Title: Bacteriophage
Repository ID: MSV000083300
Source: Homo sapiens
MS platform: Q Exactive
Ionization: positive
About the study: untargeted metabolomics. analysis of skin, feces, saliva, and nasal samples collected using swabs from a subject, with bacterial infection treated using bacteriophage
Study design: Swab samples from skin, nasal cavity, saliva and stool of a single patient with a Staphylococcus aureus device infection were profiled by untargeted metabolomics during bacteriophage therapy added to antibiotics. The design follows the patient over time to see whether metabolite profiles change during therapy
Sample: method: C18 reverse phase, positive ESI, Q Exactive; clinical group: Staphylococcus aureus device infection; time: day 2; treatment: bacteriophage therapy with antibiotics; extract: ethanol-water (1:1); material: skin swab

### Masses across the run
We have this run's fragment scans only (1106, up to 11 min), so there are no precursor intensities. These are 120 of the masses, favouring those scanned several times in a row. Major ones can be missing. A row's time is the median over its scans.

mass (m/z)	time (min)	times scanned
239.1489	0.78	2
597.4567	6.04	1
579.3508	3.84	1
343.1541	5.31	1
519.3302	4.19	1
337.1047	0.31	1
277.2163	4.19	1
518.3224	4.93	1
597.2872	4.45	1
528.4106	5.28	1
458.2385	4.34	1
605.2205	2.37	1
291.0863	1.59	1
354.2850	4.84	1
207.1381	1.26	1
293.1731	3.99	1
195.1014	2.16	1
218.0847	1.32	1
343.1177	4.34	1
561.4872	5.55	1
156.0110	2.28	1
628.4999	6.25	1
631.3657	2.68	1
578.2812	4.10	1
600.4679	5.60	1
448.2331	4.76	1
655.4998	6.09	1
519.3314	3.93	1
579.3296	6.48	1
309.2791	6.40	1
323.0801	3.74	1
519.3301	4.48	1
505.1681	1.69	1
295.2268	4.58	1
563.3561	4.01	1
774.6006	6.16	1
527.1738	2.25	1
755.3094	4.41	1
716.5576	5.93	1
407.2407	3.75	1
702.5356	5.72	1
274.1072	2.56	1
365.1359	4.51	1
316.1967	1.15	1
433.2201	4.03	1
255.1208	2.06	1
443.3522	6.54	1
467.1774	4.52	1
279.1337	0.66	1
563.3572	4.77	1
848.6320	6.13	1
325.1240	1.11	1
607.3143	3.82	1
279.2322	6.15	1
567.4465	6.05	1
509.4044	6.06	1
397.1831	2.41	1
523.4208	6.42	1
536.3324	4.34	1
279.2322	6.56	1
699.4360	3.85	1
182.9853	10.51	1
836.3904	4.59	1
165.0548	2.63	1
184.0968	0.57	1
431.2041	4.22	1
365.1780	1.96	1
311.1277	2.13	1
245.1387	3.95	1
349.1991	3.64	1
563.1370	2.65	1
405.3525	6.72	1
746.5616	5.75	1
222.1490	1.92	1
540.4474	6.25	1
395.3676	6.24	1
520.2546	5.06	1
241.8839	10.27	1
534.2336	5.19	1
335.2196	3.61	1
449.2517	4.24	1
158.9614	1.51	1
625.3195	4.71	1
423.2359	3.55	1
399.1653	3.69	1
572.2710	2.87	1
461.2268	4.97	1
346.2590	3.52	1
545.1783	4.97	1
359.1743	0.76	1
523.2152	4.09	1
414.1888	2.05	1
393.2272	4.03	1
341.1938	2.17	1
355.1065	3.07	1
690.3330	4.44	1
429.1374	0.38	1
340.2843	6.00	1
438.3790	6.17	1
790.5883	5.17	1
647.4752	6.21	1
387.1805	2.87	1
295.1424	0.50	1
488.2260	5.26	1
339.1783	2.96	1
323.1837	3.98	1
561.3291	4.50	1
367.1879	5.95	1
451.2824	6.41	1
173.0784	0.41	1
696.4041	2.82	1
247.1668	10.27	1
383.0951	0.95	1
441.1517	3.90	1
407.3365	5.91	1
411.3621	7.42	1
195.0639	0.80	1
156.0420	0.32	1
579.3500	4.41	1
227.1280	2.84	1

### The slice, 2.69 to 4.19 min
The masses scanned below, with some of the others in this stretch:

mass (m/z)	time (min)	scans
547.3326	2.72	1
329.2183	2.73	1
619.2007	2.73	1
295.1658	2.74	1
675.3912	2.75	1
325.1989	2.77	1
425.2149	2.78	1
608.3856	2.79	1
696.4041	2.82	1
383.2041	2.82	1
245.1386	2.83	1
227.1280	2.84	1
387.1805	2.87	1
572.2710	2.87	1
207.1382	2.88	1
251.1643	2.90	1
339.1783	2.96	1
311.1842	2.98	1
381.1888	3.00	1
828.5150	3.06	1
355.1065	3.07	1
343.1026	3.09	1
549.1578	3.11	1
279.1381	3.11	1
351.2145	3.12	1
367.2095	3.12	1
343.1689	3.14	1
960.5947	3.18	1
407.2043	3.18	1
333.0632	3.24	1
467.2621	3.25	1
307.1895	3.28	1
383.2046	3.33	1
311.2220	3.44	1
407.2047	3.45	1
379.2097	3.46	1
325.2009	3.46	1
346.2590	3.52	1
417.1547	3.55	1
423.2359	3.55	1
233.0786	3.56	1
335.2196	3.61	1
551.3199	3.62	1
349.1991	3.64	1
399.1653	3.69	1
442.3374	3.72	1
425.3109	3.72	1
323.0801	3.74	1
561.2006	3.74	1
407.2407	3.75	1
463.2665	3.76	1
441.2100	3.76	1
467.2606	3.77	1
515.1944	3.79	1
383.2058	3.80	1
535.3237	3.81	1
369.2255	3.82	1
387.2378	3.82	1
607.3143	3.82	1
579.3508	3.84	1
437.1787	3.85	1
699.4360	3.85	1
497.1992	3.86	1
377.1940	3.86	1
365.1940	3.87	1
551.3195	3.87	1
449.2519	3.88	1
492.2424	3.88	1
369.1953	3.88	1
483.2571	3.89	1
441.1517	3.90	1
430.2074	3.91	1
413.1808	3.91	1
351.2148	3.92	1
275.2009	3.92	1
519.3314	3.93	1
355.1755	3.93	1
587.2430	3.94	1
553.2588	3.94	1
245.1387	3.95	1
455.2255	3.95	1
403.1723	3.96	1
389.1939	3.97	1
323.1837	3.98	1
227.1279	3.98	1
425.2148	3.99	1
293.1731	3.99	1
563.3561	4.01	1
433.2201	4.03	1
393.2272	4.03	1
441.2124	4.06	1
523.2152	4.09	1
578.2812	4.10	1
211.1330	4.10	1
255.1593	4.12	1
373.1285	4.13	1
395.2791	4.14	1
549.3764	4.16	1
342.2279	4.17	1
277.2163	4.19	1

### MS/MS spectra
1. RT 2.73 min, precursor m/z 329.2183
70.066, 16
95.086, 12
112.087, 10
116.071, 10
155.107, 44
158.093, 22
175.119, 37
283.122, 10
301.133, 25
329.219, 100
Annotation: C15H29N4O4+; most likely C15H28N4O4 as [M+H]+. No structure assigned.
Fragment ions:
m/z 329.219 precursor
m/z 175.119 C6H15N4O2+ (C9H14O2 lost)
m/z 158.093 C6H12N3O2+ (C9H17NO2 lost)
m/z 155.107 C9H15O2+ (C6H14N4O2 lost)
m/z 116.071 C5H10NO2+
m/z 112.087 C5H10N3+
m/z 95.086 C7H11+
m/z 70.066 C4H8N+

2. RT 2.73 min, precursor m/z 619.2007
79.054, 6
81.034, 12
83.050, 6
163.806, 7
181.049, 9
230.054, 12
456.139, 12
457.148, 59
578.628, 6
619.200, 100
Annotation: C28H36NaO14+; most likely C28H36O14 as [M+Na]+. No structure assigned.
Fragment ions:
m/z 619.200 precursor
m/z 457.148 C22H26NaO9+ (C6H10O5 lost)
m/z 456.139 C22H25NaO9+•
m/z 230.054 C11H11NaO4+•
m/z 181.049 C9H9O4+
m/z 83.050 C5H7O+
m/z 81.034 C5H5O+
m/z 79.054 C6H7+
Chance of each structure for C28H36O14 [M+Na]+:
COc1cc(C=CCO)cc(OC)c1OC(CO)C(=O)c1cc(OC)c(OC2OC(CO)C(O)C(O)C2O)c(OC)c1 (in silico) 0.09
COC(=O)C=Cc1ccc(OC(CO)C(O)c2cc(OC)c(OC3OC(CO)C(O)C(O)C3O)c(OC)c2)c(OC)c1 (in silico) 0.04
none of these 0.87

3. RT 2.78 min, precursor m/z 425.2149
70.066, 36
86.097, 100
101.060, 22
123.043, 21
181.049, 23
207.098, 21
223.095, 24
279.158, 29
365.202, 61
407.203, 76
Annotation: Losses from the precursor: C6H10O4 to 279.158. Low-mass fragments fit 101.060 C5H9O2+, 86.097 C5H12N+, 70.066 C4H8N+.

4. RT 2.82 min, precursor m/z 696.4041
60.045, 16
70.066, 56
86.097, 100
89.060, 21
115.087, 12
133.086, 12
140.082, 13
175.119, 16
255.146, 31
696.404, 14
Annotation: C31H54N9O9+; most likely C31H53N9O9 as [M+H]+. No structure assigned.
Fragment ions:
m/z 696.404 precursor
m/z 255.146 C11H19N4O3+
m/z 175.119 C6H15N4O2+
m/z 140.082 C6H10N3O+
m/z 115.087 C5H11N2O+
m/z 86.097 C5H12N+
m/z 70.066 C4H8N+
m/z 60.045 C2H6NO+

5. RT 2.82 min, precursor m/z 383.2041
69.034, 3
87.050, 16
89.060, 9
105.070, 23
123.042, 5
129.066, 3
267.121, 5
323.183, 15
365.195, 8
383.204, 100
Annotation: C18H32NaO7+; most likely C18H32O7 as [M+Na]+. No structure assigned.
Fragment ions:
m/z 383.204 precursor
m/z 365.195 C18H30NaO6+ (H2O lost)
m/z 323.183 C16H28NaO5+ (C2H4O2 lost)
m/z 267.121 C12H20NaO5+ (C6H12O2 lost)
m/z 123.042 C5H8NaO2+
m/z 105.070 C8H9+
m/z 89.060 C4H9O2+
m/z 69.034 C4H5O+

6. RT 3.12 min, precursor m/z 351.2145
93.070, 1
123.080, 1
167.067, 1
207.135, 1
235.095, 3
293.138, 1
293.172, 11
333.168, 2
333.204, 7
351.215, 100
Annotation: C18H32NaO5+; most likely C18H32O5 as [M+Na]+. No structure assigned.
Fragment ions:
m/z 351.215 precursor
m/z 333.204 C18H30NaO4+ (H2O lost)
m/z 293.172 C15H26NaO4+ (C3H6O lost)
m/z 235.095 C11H16NaO4+ (C7H16O lost)
m/z 207.135 C11H20NaO2+ (C7H12O3 lost)
m/z 167.067 C7H12NaO3+ (C11H20O2 lost)
m/z 123.080 C8H11O+
m/z 93.070 C7H9+

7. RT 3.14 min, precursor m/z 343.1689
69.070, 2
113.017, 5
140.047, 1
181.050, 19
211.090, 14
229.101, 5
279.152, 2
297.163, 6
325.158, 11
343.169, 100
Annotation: Tentative composition C16H27N2O4S+.
Fragment ions:
m/z 343.169 precursor
m/z 325.158 C16H25N2O3S+ (H2O lost)
m/z 297.163 C15H25N2O2S+ (CH2O2 lost)
m/z 279.152 C15H23N2OS+ (CH2O2 + H2O lost)
m/z 229.101 C10H17N2O2S+ (C6H10O2 lost)
m/z 211.090 C10H15N2OS+ (C6H12O3 lost)
m/z 181.050 C9H9O4+ (C7H18N2S lost)
m/z 113.017 C4H5N2S+
m/z 69.070 C5H9+

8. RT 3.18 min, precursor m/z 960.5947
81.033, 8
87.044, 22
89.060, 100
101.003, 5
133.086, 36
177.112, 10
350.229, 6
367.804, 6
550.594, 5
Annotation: [M+NH4]+ of C42H86O22, probably OCCOCCOCCOCCOCCOCCOCCOCCOCCOCCOCCOCCOCCOCCOCCOCCOCCOCCOCCOCCOCCO. Likely class: Organooxygen compounds.
Fragment ions:
m/z 177.112 C8H17O4+ (piece *CCOCCOCCOCCO)
m/z 133.086 C6H13O3+ (piece *CCOCCOCCO)
m/z 89.060 C4H9O2+ (piece *CCOCCO)
m/z 87.044 C4H7O2+
m/z 81.033 C5H5O+
Chance of each structure for C42H86O22 [M+NH4]+:
OCCOCCOCCOCCOCCOCCOCCOCCOCCOCCOCCOCCOCCOCCOCCOCCOCCOCCOCCOCCOCCO 0.76
none of these 0.24

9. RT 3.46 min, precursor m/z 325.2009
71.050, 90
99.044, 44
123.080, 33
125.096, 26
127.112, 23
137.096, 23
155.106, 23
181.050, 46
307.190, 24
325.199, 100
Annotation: The ion is C18H29O5+.
Fragment ions:
m/z 325.199 precursor
m/z 307.190 C18H27O4+ (H2O lost)
m/z 181.050 C9H9O4+ (C9H20O lost)
m/z 155.106 C9H15O2+ (C9H14O3 lost)
m/z 137.096 C9H13O+ (C9H16O4 lost)
m/z 127.112 C8H15O+ (C10H14O4 lost)
m/z 125.096 C8H13O+
m/z 123.080 C8H11O+
m/z 99.044 C5H7O2+
m/z 71.050 C4H7O+

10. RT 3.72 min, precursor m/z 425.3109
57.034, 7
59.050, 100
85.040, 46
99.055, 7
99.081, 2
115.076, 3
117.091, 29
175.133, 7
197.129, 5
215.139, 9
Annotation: [M+H]+ of C21H44O8, probably PPG (7), CC(O)COC(C)COC(C)COC(C)COC(C)COC(C)COC(C)CO.
Fragment ions:
m/z 175.133 C9H19O3+
m/z 117.091 C6H13O2+
m/z 59.050 C3H7O+
m/z 57.034 C3H5O+
Chance of each structure for C21H44O8 [M+H]+:
PPG (7), CC(O)COC(C)COC(C)COC(C)COC(C)COC(C)COC(C)CO 0.82
none of these 0.18

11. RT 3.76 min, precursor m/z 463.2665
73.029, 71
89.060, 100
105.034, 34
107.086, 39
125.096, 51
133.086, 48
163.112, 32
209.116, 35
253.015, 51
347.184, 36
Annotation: Appears at about the same time as scan 10, and together they fit one molecule, C21H44O8, as [M+H]+ there and [M+K]+ here. Going by this scan only: Low-mass fragments fit 163.112 C11H15O+, 133.086 C6H13O3+, 125.096 C8H13O+, 107.086 C8H11+, 89.060 C4H9O2+, 73.029 C3H5O2+.

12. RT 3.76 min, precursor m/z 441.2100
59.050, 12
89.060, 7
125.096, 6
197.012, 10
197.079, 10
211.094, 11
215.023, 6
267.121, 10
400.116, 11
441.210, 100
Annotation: Tentative composition C20H34NaO9+.
Fragment ions:
m/z 441.210 precursor
m/z 267.121 C12H20NaO5+ (C8H14O4 lost)
m/z 211.094 C9H16NaO4+
m/z 197.079 C8H14NaO4+
m/z 125.096 C8H13O+
m/z 89.060 C4H9O2+
m/z 59.050 C3H7O+

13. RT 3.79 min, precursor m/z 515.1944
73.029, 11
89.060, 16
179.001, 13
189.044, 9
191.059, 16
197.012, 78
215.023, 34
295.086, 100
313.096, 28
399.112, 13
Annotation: Low-mass fragments fit 89.060 C4H9O2+, 73.029 C3H5O2+.

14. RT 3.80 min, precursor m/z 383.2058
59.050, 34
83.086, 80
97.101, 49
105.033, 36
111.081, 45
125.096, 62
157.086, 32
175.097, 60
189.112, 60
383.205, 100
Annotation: Tentative formulas, best first: C20H31O7+, score 0.86. If C20H31O7+: peaks explained: 189.112 C9H17O4+, 175.097 C8H15O4+, 157.086 C8H13O3+, 125.096 C8H13O+, 111.081 C7H11O+, 105.033 C7H5O+, 97.101 C7H13+, 83.086 C6H11+, 59.050 C3H7O+.

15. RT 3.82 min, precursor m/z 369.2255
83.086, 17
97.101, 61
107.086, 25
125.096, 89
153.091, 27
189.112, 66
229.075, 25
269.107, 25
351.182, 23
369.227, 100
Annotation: Tentative composition C18H34NaO6+. This scan alone may not settle the call.
Fragment ions:
m/z 369.227 precursor
m/z 189.112 C9H17O4+ (C9H17NaO2 lost)
m/z 153.091 C9H13O2+
m/z 125.096 C8H13O+
m/z 107.086 C8H11+
m/z 97.101 C7H13+
m/z 83.086 C6H11+

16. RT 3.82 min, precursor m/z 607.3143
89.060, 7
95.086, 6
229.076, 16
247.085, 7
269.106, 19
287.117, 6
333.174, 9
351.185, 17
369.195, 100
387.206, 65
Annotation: Tentative composition C33H43N4O7+. This scan alone may not settle the call.

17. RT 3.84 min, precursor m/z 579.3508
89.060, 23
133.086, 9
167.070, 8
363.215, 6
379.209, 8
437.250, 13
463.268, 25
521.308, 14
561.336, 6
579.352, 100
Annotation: Low-mass fragments fit 133.086 C6H13O3+, 89.060 C4H9O2+. Tentative formulas, best first: C30H52NaO9+, score 0.21.

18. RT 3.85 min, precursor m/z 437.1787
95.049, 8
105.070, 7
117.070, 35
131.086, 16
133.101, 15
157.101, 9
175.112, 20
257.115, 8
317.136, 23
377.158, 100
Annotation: Losses from the precursor: C2H4O2 to 377.158. Low-mass fragments fit 157.101 C12H13+, 133.101 C10H13+, 131.086 C10H11+, 117.070 C9H9+, 105.070 C8H9+, 95.049 C6H7O+. Tentative formulas, best first: C20H30NaO9+, score 0.28.

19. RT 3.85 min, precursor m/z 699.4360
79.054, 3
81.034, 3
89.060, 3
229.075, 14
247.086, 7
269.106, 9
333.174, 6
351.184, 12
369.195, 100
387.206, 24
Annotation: Tentative formulas, best first: C39H65NaO7P+, score 0.17.

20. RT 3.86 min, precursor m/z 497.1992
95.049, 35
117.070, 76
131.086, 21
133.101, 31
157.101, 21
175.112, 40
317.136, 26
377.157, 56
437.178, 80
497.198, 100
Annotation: C22H34NaO11+; most likely C22H34O11 as [M+Na]+. No structure assigned.
Fragment ions:
m/z 497.198 precursor
m/z 437.178 C20H30NaO9+ (C2H4O2 lost)
m/z 377.157 C18H26NaO7+ (C4H8O4 lost)
m/z 317.136 C16H22NaO5+ (C6H12O6 lost)
m/z 175.112 C12H15O+
m/z 157.101 C12H13+
m/z 133.101 C10H13+
m/z 131.086 C10H11+
m/z 117.070 C9H9+
m/z 95.049 C6H7O+

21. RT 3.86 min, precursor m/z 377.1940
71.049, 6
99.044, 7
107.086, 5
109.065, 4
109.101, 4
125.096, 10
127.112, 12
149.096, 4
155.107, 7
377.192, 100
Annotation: The ion is C19H30NaO6+. This ion alone may not settle the call.
Fragment ions:
m/z 377.192 precursor
m/z 155.107 C9H15O2+
m/z 149.096 C10H13O+
m/z 127.112 C8H15O+
m/z 125.096 C8H13O+
m/z 109.101 C8H13+
m/z 109.065 C7H9O+
m/z 107.086 C8H11+
m/z 99.044 C5H7O2+
m/z 71.049 C4H7O+

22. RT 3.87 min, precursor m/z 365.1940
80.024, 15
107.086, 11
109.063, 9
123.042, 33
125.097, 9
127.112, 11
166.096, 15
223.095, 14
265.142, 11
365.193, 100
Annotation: C18H30NaO6+; most likely C18H30O6 as [M+Na]+. No structure assigned. This scan alone may not settle the call.
Fragment ions:
m/z 365.193 precursor
m/z 265.142 C13H22NaO4+ (C5H8O2 lost)
m/z 223.095 C10H16NaO4+ (C8H14O2 lost)
m/z 127.112 C8H15O+
m/z 125.097 C8H13O+
m/z 123.042 C5H8NaO2+
m/z 109.063 C5H10NaO+
m/z 107.086 C8H11+

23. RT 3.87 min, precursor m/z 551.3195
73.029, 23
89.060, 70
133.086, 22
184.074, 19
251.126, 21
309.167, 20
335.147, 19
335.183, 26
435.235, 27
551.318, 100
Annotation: Tentative formulas, best first: C28H48NaO9+, score 0.63. If right, neutral C28H48O9, [M+Na]+. If C28H48NaO9+: assigned product ions: 435.235 C22H36NaO7+, 335.183 C17H28NaO5+, 335.147 C16H24NaO6+, 309.167 C15H26NaO5+, 251.126 C12H20NaO4+, 133.086 C6H13O3+, 89.060 C4H9O2+, 73.029 C3H5O2+.

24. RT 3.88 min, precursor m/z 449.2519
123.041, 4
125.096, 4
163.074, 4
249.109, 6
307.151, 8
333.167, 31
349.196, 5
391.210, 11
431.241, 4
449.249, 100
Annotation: C23H38NaO7+; most likely C23H38O7 as [M+Na]+. No structure assigned. This scan alone may not settle the call.
Fragment ions:
m/z 449.249 precursor
m/z 431.241 C23H36NaO6+ (H2O lost)
m/z 391.210 C20H32NaO6+ (C3H6O lost)
m/z 333.167 C17H26NaO5+ (C6H12O2 lost)
m/z 307.151 C15H24NaO5+ (C8H14O2 lost)
m/z 249.109 C12H18NaO4+
m/z 163.074 C8H12NaO2+
m/z 125.096 C8H13O+
m/z 123.041 C5H8NaO2+

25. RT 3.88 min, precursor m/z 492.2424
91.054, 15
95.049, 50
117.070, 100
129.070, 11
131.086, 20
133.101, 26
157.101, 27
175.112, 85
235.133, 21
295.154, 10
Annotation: Appears at about the same time as scan 20, and the two masses fit one molecule, C22H34O11, as [M+Na]+ there and [M+NH4]+ here. The ion is then C22H38NO11+.
Fragment ions:
m/z 295.154 C16H23O5+ (C6H15NO6 lost)
m/z 235.133 C14H19O3+
m/z 175.112 C12H15O+
m/z 157.101 C12H13+
m/z 133.101 C10H13+
m/z 131.086 C10H11+
m/z 129.070 C10H9+
m/z 117.070 C9H9+
m/z 95.049 C6H7O+
m/z 91.054 C7H7+

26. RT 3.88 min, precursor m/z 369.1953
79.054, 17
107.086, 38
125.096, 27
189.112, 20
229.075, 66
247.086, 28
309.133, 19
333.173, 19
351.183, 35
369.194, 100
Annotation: Low-mass fragments fit 125.096 C8H13O+, 107.086 C8H11+, 79.054 C6H7+.

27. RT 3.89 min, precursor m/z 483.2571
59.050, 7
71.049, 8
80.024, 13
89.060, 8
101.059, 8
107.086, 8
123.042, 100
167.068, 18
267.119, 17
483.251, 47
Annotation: Tentative composition C23H40NaO9+. This ion alone may not settle the call.
Fragment ions:
m/z 167.068 C7H12NaO3+
m/z 123.042 C5H8NaO2+
m/z 107.086 C8H11+
m/z 101.059 C5H9O2+
m/z 89.060 C4H9O2+
m/z 71.049 C4H7O+
m/z 59.050 C3H7O+

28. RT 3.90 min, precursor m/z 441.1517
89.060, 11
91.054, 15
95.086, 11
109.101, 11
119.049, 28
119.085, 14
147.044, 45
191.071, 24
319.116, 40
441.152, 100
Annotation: C22H26NaO8+; most likely C22H26O8 as [M+Na]+. No structure assigned.
Fragment ions:
m/z 441.152 precursor
m/z 319.116 C15H20NaO6+ (C7H6O2 lost)
m/z 191.071 C11H11O3+
m/z 147.044 C9H7O2+
m/z 119.085 C9H11+
m/z 119.049 C8H7O+
m/z 109.101 C8H13+
m/z 95.086 C7H11+
m/z 91.054 C7H7+
m/z 89.060 C4H9O2+

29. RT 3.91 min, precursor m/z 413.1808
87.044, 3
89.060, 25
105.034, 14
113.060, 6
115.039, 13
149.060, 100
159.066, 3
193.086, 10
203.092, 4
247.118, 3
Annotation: C20H29O9+; most likely C20H28O9 as [M+H]+. No structure assigned.
Fragment ions:
m/z 193.086 C11H13O3+
m/z 149.060 C9H9O2+
m/z 115.039 C5H7O3+
m/z 113.060 C6H9O2+
m/z 105.034 C7H5O+
m/z 89.060 C4H9O2+

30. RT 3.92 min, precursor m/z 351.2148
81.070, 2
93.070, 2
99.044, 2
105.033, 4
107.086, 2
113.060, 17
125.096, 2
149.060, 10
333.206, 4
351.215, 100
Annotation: C18H32NaO5+; most likely C18H32O5 as [M+Na]+. No structure assigned. This scan alone may not settle the call.
Fragment ions:
m/z 351.215 precursor
m/z 149.060 C9H9O2+
m/z 125.096 C8H13O+
m/z 113.060 C6H9O2+
m/z 107.086 C8H11+
m/z 105.033 C7H5O+
m/z 99.044 C5H7O2+
m/z 93.070 C7H9+
m/z 81.070 C6H9+

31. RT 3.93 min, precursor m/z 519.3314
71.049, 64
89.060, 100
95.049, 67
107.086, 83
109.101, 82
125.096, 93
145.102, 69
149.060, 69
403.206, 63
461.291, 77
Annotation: Tentative composition C30H47O7+.
Fragment ions:
m/z 461.291 C27H41O6+ (C3H6O lost)
m/z 149.060 C9H9O2+
m/z 145.102 C11H13+
m/z 125.096 C8H13O+
m/z 109.101 C8H13+
m/z 107.086 C8H11+
m/z 95.049 C6H7O+
m/z 71.049 C4H7O+

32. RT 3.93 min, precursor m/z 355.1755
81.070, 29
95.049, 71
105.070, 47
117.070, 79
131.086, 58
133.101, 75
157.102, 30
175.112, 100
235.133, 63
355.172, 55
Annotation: Losses from the precursor: C6H12O6 to 175.112. Tentative formulas, best first: C18H27O7+, score 0.83. If right, neutral C18H26O7, [M+H]+. If C18H27O7+: fragment formulas: 235.133 C14H19O3+, 175.112 C12H15O+, 157.102 C12H13+, 133.101 C10H13+, 131.086 C10H11+, 117.070 C9H9+, 105.070 C8H9+, 95.049 C6H7O+, 81.070 C6H9+. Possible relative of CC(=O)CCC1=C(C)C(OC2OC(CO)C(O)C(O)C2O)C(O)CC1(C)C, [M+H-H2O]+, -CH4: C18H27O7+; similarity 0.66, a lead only.

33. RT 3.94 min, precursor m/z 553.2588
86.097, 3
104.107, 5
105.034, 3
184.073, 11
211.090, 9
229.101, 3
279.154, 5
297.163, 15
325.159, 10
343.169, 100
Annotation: Low-mass fragments fit 104.107 C5H14NO+. Tentative formulas, best first: C27H41N2O8S+, score 0.14.

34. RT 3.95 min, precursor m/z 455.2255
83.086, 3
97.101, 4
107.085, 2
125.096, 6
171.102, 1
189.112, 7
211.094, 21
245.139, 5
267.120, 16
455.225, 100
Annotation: Tentative composition C21H36NaO9+.
Fragment ions:
m/z 455.225 precursor
m/z 267.120 C12H20NaO5+ (C9H16O4 lost)
m/z 245.139 C12H21O5+
m/z 211.094 C9H16NaO4+
m/z 189.112 C9H17O4+
m/z 171.102 C9H15O3+
m/z 125.096 C8H13O+
m/z 107.085 C8H11+
m/z 97.101 C7H13+
m/z 83.086 C6H11+

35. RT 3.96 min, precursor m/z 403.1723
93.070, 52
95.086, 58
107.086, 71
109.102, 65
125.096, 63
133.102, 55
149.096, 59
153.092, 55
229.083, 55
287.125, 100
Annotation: Low-mass fragments fit 153.092 C9H13O2+, 149.096 C10H13O+, 133.102 C10H13+, 125.096 C8H13O+, 109.102 C8H13+, 107.086 C8H11+, 95.086 C7H11+, 93.070 C7H9+.

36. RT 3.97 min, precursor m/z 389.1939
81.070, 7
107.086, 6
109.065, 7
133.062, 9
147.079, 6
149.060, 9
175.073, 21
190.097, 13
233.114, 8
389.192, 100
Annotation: Tentative composition C20H30NaO6+.
Fragment ions:
m/z 389.192 precursor
m/z 233.114 C12H18NaO3+ (C8H12O3 lost)
m/z 175.073 C9H12NaO2+
m/z 149.060 C9H9O2+
m/z 147.079 C8H12NaO+
m/z 133.062 C7H10NaO+
m/z 109.065 C7H9O+
m/z 107.086 C8H11+
m/z 81.070 C6H9+

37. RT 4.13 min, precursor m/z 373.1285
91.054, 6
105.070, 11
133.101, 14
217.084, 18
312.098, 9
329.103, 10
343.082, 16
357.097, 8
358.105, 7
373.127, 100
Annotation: C20H21O7+; most likely C20H20O7 as [M+H]+. No structure assigned.
Fragment ions:
m/z 373.127 precursor
m/z 358.105 C19H18O7+•
m/z 357.097 C19H17O7+ (CH4 lost)
m/z 343.082 C18H15O7+ (C2H6 lost)
m/z 329.103 C18H17O6+ (C2H4O lost)
m/z 133.101 C10H13+
m/z 105.070 C8H9+
m/z 91.054 C7H7+

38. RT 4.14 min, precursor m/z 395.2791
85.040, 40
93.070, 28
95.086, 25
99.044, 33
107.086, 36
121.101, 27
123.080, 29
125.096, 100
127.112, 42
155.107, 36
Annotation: Tentative composition C23H39O5+. This spectrum alone may not be enough to confirm it.
Fragment ions:
m/z 155.107 C9H15O2+
m/z 127.112 C8H15O+
m/z 125.096 C8H13O+
m/z 123.080 C8H11O+
m/z 121.101 C9H13+
m/z 107.086 C8H11+
m/z 99.044 C5H7O2+
m/z 95.086 C7H11+
m/z 93.070 C7H9+

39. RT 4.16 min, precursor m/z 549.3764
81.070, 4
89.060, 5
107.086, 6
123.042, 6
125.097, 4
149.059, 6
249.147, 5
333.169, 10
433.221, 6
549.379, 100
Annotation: Tentative composition C30H54NaO7+. This spectrum alone may not be enough to confirm it.
Fragment ions:
m/z 549.379 precursor
m/z 249.147 C13H22NaO3+
m/z 149.059 C9H9O2+
m/z 125.097 C8H13O+
m/z 123.042 C5H8NaO2+
m/z 107.086 C8H11+
m/z 81.070 C6H9+

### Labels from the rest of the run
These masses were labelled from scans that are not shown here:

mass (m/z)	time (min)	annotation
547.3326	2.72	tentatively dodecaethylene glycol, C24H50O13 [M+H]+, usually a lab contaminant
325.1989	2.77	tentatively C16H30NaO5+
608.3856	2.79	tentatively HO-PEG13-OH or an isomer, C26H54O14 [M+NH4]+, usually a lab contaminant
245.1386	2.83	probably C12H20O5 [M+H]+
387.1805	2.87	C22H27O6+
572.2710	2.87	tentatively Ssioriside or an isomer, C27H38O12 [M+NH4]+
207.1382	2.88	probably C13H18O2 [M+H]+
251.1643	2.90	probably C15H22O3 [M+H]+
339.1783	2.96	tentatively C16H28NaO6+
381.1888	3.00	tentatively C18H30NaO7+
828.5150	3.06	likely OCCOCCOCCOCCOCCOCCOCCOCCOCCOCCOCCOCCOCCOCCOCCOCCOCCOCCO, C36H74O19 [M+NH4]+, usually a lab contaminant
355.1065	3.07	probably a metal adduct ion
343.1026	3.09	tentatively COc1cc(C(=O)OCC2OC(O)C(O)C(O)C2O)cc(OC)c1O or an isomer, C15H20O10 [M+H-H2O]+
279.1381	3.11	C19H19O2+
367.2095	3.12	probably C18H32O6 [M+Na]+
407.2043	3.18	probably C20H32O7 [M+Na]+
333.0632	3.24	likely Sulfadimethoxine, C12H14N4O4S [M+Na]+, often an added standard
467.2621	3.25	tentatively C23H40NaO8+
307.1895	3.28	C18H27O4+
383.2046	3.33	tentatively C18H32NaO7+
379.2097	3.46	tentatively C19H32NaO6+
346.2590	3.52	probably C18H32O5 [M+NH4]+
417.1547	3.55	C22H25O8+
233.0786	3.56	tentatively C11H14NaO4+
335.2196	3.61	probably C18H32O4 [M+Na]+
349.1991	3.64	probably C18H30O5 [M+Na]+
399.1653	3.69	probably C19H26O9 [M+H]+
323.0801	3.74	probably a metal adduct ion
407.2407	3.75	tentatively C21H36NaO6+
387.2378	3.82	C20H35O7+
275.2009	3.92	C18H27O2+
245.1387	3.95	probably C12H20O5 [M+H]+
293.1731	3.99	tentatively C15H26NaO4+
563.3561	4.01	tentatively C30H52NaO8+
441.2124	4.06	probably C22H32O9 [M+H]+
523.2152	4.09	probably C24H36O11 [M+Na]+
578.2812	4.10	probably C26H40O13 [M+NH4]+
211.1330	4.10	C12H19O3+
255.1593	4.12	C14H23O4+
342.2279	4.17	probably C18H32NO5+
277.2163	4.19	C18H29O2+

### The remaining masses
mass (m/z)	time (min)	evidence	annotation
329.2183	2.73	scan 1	probably C15H28N4O4 [M+H]+
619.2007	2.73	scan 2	probably C28H36O14 [M+Na]+
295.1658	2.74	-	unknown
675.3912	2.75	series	likely an ethoxylated polymer, one of a series 44.026 Da apart in neutral mass
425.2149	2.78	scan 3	unknown
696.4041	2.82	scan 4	probably C31H53N9O9 [M+H]+
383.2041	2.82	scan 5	probably C18H32O7 [M+Na]+
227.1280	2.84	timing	probably [M+H-H2O]+ of the molecule that gives 245.1386 (C12H20O5)
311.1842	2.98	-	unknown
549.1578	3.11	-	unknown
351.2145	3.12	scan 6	probably C18H32O5 [M+Na]+
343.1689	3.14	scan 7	tentatively C16H27N2O4S+
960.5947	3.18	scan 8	likely OCCOCCOCCOCCOCCOCCOCCOCCOCCOCCOCCOCCOCCOCCOCCOCCOCCOCCOCCOCCOCCO, C42H86O22 [M+NH4]+, usually a lab contaminant
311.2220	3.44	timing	probably [M+H-H2O]+ of the molecule that gives 346.2590 (C18H32O5)
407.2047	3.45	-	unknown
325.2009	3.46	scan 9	C18H29O5+
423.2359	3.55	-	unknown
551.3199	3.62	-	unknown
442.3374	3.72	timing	probably [M+NH4]+ of the molecule that gives 425.3109 (likely PPG (7)), usually a lab contaminant
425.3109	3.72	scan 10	likely PPG (7), C21H44O8 [M+H]+, usually a lab contaminant
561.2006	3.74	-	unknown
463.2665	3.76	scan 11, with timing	probably [M+K]+ of the molecule that gives 425.3109 (likely PPG (7)), usually a lab contaminant
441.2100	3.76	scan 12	tentatively C20H34NaO9+
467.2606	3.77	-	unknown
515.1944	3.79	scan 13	unknown
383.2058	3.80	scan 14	unknown
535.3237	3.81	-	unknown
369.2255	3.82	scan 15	tentatively C18H34NaO6+
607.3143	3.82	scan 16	tentatively C33H43N4O7+
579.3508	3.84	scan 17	unknown
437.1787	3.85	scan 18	unknown
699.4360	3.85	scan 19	unknown
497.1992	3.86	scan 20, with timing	probably [M+Na]+ of the molecule that gives 492.2424 (C22H34O11)
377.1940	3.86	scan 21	probably C19H30NaO6+
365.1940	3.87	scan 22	probably C18H30O6 [M+Na]+
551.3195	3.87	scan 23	unknown
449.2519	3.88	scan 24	probably C23H38O7 [M+Na]+
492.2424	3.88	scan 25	probably C22H34O11 [M+NH4]+
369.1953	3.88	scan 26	unknown
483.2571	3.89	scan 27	tentatively C23H40NaO9+
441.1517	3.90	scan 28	probably C22H26O8 [M+Na]+
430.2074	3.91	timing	probably [M+NH4]+ of the molecule that gives 413.1808 (C20H28O9)
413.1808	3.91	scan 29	probably C20H28O9 [M+H]+
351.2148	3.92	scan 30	probably C18H32O5 [M+Na]+
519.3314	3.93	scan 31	tentatively C30H47O7+
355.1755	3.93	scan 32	unknown
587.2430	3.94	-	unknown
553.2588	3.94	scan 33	unknown
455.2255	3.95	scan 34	tentatively C21H36NaO9+
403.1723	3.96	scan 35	unknown
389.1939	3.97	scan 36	tentatively C20H30NaO6+
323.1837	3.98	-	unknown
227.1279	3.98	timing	probably [M+H-H2O]+ of the molecule that gives 245.1387 (C12H20O5)
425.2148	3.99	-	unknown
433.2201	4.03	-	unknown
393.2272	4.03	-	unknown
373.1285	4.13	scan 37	probably C20H20O7 [M+H]+
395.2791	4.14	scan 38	tentatively C23H39O5+
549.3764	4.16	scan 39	tentatively C30H54NaO7+

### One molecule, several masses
- At 2.83 min, 2 masses probably come from one molecule, C12H20O5: 245.1386 [M+H]+ and 227.1280 [M+H-H2O]+.
- At 3.52 min, 2 masses probably come from one molecule, C18H32O5: 346.2590 [M+NH4]+ and 311.2220 [M+H-H2O]+.
- At 3.72 min, 3 masses probably come from one molecule, likely PPG (7) (C21H44O8), usually a lab contaminant: 425.3109 [M+H]+, 442.3374 [M+NH4]+ and 463.2665 [M+K]+.
- At 3.88 min, 2 masses probably come from one molecule, C22H34O11: 492.2424 [M+NH4]+ and 497.1992 [M+Na]+.
- At 3.91 min, 2 masses probably come from one molecule, C20H28O9: 413.1808 [M+H]+ and 430.2074 [M+NH4]+.
- At 3.95 min, 2 masses probably come from one molecule, C12H20O5: 245.1387 [M+H]+ and 227.1279 [M+H-H2O]+.